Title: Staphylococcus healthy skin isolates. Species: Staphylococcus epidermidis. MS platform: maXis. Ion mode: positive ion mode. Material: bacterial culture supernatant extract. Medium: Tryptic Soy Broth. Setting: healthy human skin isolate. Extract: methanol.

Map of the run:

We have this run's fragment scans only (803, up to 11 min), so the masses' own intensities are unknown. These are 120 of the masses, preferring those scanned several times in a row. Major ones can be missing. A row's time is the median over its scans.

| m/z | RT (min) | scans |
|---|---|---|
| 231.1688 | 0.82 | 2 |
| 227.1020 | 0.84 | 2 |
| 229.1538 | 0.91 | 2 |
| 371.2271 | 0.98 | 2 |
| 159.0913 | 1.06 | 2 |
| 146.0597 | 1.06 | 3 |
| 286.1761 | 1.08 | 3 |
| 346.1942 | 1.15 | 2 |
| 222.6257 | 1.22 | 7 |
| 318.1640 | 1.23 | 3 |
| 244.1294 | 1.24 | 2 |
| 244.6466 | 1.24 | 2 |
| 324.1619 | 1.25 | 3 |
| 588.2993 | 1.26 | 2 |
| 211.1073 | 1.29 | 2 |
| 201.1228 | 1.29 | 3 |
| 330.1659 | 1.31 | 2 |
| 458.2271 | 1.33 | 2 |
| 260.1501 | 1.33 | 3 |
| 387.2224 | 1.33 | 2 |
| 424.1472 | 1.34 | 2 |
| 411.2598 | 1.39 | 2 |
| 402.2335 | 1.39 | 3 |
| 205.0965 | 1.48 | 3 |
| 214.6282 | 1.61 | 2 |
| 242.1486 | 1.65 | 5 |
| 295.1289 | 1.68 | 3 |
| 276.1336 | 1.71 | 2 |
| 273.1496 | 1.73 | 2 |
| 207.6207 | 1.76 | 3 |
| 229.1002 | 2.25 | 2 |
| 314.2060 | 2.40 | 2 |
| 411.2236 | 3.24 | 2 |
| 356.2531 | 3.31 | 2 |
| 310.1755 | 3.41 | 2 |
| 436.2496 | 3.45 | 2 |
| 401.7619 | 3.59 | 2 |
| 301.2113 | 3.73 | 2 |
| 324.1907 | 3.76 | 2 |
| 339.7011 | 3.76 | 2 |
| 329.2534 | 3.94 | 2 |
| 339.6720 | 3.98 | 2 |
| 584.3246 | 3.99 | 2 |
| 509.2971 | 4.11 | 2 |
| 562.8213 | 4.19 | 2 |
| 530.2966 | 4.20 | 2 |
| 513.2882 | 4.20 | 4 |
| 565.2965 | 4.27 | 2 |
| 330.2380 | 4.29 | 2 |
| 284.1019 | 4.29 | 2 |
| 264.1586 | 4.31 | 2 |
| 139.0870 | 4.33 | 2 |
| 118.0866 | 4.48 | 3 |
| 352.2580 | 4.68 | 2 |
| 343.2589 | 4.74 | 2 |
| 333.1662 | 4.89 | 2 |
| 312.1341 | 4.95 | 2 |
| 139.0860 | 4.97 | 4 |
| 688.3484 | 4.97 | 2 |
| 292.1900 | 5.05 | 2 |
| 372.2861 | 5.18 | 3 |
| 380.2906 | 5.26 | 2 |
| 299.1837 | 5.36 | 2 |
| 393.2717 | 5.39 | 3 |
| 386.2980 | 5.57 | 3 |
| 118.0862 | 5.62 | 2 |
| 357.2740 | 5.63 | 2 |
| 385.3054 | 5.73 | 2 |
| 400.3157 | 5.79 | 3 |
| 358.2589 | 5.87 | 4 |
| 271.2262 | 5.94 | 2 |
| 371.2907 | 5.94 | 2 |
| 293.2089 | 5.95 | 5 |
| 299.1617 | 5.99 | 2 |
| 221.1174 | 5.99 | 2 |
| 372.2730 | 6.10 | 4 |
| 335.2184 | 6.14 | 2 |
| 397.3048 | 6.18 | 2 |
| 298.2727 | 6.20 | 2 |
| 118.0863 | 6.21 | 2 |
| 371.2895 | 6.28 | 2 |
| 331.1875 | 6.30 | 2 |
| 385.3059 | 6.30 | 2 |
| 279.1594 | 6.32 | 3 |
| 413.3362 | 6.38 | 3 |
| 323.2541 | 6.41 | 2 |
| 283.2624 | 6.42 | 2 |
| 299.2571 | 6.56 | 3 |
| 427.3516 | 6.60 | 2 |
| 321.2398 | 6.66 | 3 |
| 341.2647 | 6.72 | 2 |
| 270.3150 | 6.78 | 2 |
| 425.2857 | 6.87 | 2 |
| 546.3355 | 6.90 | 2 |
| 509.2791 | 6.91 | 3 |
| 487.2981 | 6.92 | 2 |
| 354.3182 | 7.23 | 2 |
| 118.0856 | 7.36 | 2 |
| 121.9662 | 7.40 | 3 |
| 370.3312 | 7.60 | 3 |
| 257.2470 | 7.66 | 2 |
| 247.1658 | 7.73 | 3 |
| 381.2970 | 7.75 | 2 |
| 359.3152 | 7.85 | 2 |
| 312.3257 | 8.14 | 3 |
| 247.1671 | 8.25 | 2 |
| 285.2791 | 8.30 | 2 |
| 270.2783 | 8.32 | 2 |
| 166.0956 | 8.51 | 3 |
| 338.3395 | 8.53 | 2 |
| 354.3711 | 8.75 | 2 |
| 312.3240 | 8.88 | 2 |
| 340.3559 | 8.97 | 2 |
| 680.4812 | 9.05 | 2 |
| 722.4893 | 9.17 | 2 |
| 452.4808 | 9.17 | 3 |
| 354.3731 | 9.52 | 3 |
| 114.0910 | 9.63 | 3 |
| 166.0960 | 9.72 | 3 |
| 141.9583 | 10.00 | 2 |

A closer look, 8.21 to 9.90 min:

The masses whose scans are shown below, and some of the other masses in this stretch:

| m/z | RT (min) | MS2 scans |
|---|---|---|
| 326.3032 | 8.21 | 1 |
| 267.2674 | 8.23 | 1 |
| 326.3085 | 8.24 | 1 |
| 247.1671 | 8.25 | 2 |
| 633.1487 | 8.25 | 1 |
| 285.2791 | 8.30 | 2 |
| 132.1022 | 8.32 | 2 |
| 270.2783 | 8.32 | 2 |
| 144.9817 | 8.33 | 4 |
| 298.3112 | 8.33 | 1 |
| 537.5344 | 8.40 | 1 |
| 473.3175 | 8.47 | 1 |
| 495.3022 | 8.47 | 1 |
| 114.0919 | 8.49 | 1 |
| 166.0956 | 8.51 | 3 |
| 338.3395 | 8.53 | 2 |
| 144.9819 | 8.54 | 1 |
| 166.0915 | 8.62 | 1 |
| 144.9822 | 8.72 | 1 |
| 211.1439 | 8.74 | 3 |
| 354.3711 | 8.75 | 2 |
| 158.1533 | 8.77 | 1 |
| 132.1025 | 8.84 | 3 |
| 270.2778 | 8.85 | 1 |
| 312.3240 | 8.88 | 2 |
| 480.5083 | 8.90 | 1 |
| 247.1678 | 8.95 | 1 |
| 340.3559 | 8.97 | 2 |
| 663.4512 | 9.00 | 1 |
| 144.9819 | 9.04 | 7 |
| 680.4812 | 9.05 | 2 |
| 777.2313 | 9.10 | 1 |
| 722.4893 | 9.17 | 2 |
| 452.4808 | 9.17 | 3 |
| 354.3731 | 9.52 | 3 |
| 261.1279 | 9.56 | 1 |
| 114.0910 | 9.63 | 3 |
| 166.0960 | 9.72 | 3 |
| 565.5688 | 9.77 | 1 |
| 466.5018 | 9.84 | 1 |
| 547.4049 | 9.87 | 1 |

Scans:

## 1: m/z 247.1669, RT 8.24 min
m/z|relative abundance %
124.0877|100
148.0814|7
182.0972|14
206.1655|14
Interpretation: Tentative composition C12H19N6+. A better scan would help confirm this.
Peaks: 124.0877: C6H10N3+

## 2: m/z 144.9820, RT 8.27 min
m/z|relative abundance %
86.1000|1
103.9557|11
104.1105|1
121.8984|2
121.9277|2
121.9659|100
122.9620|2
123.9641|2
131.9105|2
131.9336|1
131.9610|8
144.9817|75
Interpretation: Reads as inorganic or metal-containing ion.

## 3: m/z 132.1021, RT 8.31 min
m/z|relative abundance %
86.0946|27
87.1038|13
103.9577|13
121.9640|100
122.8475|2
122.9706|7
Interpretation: Likely formula C6H13NO2 ([M+H]+, ion C6H14NO2+). Some main peaks are unassigned, so the spectrum may be mixed.

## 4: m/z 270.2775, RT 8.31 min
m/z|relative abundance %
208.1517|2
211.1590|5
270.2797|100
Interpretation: Tentative composition C17H36NO+. A better scan would help confirm this.

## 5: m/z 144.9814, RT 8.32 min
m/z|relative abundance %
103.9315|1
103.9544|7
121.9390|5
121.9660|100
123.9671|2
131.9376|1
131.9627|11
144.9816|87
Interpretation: Reads as inorganic or metal-containing ion.

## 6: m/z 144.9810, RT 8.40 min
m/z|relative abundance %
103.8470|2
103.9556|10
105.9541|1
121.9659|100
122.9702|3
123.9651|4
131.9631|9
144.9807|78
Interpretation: Reads as inorganic or metal-containing ion.

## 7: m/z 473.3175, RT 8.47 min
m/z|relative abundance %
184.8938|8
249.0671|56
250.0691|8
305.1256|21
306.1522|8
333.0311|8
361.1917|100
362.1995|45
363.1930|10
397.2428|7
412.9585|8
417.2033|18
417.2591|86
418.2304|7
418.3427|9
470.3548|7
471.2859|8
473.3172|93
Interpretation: Likely formula C29H45O3P ([M+H]+, ion C29H46O3P+). Class: Benzene and substituted derivatives.
Possible structures for C29H45O3P [M+H]+ (probability): CC(C)(C)c1ccc(OP(C)(=O)Oc2ccc(C(C)(C)C)cc2C(C)(C)C)c(C(C)(C)C)c1 0.25; bis(2,4-ditert-butylphenyl) methyl phosphite, COP(Oc1ccc(C(C)(C)C)cc1C(C)(C)C)Oc1ccc(C(C)(C)C)cc1C(C)(C)C 0.14; Cc1cc(C(C)(C)C)c(OP(O)Oc2ccc(C(C)(C)C)cc2C(C)(C)C)c(C(C)(C)C)c1 0.11; not listed 0.50
Peaks: 361.1917: C21H30O3P+; 417.2591: C25H38O3P+ loss of C4H8; 473.3172: precursor

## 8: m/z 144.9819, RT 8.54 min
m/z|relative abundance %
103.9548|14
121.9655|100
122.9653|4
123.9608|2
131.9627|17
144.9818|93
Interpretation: Tentative composition C5H2N2NaS+. A better scan would help confirm this. Some main peaks are unassigned, so the spectrum may be mixed.

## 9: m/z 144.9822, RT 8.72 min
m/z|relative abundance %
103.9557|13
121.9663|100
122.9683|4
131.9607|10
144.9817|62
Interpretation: The ion is C5H2N2NaS+. A better scan would help confirm this. Some main peaks are unassigned, so the spectrum may be mixed.

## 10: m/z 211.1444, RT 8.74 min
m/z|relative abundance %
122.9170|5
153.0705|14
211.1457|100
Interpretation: Tentative composition C11H19N2O2+. A better scan would help confirm this.

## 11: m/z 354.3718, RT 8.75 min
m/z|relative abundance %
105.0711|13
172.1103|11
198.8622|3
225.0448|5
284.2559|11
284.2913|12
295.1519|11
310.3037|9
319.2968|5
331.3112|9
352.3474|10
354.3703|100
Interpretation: The ion is C23H48NO+. A better scan would help confirm this.

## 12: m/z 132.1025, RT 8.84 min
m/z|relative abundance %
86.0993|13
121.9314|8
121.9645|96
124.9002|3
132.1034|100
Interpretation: The ion is C6H14NO2+. A better scan would help confirm this.

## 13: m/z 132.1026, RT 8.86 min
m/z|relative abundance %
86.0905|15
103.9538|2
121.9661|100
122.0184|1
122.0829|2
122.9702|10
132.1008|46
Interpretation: The ion is C6H14NO2+. A better scan would help confirm this. Some main peaks are unassigned, so the spectrum may be mixed.

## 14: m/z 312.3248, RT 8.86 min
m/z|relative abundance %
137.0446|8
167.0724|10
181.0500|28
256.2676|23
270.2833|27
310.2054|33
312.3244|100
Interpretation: Tentative composition C20H42NO+. A better scan would help confirm this.

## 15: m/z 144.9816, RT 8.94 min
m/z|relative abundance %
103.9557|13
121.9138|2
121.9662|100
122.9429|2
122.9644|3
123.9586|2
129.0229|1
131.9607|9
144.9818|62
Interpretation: Reads as inorganic or metal-containing ion.

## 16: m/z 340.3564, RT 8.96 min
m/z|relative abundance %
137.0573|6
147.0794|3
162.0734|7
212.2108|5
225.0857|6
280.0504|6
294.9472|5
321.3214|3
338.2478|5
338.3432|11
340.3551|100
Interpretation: The ion is C22H46NO+. A better scan would help confirm this.

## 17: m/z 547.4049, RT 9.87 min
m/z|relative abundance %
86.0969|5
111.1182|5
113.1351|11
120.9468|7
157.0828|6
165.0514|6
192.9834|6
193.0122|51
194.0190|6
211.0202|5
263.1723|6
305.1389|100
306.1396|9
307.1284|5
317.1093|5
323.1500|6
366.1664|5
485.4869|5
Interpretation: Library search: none. No confident formula. By mass alone: 111.1182 C8H15+, 86.0969 C5H12N+.

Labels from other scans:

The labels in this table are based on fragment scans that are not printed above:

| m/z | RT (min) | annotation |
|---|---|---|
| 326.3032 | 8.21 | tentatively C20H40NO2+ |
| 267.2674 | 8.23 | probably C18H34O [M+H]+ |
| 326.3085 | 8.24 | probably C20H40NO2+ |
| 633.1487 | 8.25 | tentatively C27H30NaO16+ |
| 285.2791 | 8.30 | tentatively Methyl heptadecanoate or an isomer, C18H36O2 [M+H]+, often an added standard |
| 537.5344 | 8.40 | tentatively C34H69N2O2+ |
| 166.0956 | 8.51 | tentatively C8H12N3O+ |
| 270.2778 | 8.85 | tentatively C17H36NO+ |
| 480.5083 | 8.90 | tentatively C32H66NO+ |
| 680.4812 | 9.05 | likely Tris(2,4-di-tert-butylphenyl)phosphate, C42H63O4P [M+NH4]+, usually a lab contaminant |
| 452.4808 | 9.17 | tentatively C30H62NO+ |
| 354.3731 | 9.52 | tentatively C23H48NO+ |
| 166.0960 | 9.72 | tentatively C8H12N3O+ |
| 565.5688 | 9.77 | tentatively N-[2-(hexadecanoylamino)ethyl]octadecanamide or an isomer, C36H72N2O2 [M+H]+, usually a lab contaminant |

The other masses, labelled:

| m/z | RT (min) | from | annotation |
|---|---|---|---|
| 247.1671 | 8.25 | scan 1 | tentatively C12H19N6+ |
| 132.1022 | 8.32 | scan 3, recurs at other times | probably C6H13NO2 [M+H]+ (the spectrum may be mixed) (perhaps background, or a peak's tail) |
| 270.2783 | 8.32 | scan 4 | tentatively C17H36NO+ |
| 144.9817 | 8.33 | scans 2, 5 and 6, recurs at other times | probably an inorganic or metal-containing ion (perhaps background, or a peak's tail) |
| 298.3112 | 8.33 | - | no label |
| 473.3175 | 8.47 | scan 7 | probably C29H45O3P [M+H]+ |
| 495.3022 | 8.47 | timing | probably [M+Na]+ of the molecule that gives 473.3175 (C29H45O3P) |
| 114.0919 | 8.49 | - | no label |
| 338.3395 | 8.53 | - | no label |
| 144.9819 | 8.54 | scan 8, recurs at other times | tentatively C5H2N2NaS+ (the spectrum may be mixed) (perhaps background, or a peak's tail) |
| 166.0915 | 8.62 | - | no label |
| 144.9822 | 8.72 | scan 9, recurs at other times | probably C5H2N2NaS+ (the spectrum may be mixed) (perhaps background, or a peak's tail) |
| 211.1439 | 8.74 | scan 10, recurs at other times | tentatively C11H19N2O2+ (perhaps background, or a peak's tail) |
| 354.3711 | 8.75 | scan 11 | probably C23H48NO+ |
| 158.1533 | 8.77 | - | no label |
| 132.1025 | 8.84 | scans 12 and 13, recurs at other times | probably C6H14NO2+ (perhaps background, or a peak's tail) |
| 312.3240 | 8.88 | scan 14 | tentatively C20H42NO+ |
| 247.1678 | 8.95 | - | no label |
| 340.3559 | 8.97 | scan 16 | probably C22H46NO+ |
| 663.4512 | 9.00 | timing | probably [M+H]+ of the molecule that gives 680.4812 (likely Tris(2,4-di-tert-butylphenyl)phosphate), usually a lab contaminant |
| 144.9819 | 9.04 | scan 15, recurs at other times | probably an inorganic or metal-containing ion (perhaps background, or a peak's tail) |
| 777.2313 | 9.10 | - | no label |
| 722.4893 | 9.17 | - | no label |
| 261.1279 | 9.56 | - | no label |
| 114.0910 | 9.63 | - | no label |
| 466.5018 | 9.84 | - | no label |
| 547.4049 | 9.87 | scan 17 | no label |

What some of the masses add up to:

- At 8.47 min, 2 masses probably come from one molecule, C29H45O3P: 473.3175 [M+H]+ and 495.3022 [M+Na]+.
- At 9.05 min, 2 masses probably come from one molecule, likely Tris(2,4-di-tert-butylphenyl)phosphate (C42H63O4P), usually a lab contaminant: 680.4812 [M+NH4]+ and 663.4512 [M+H]+.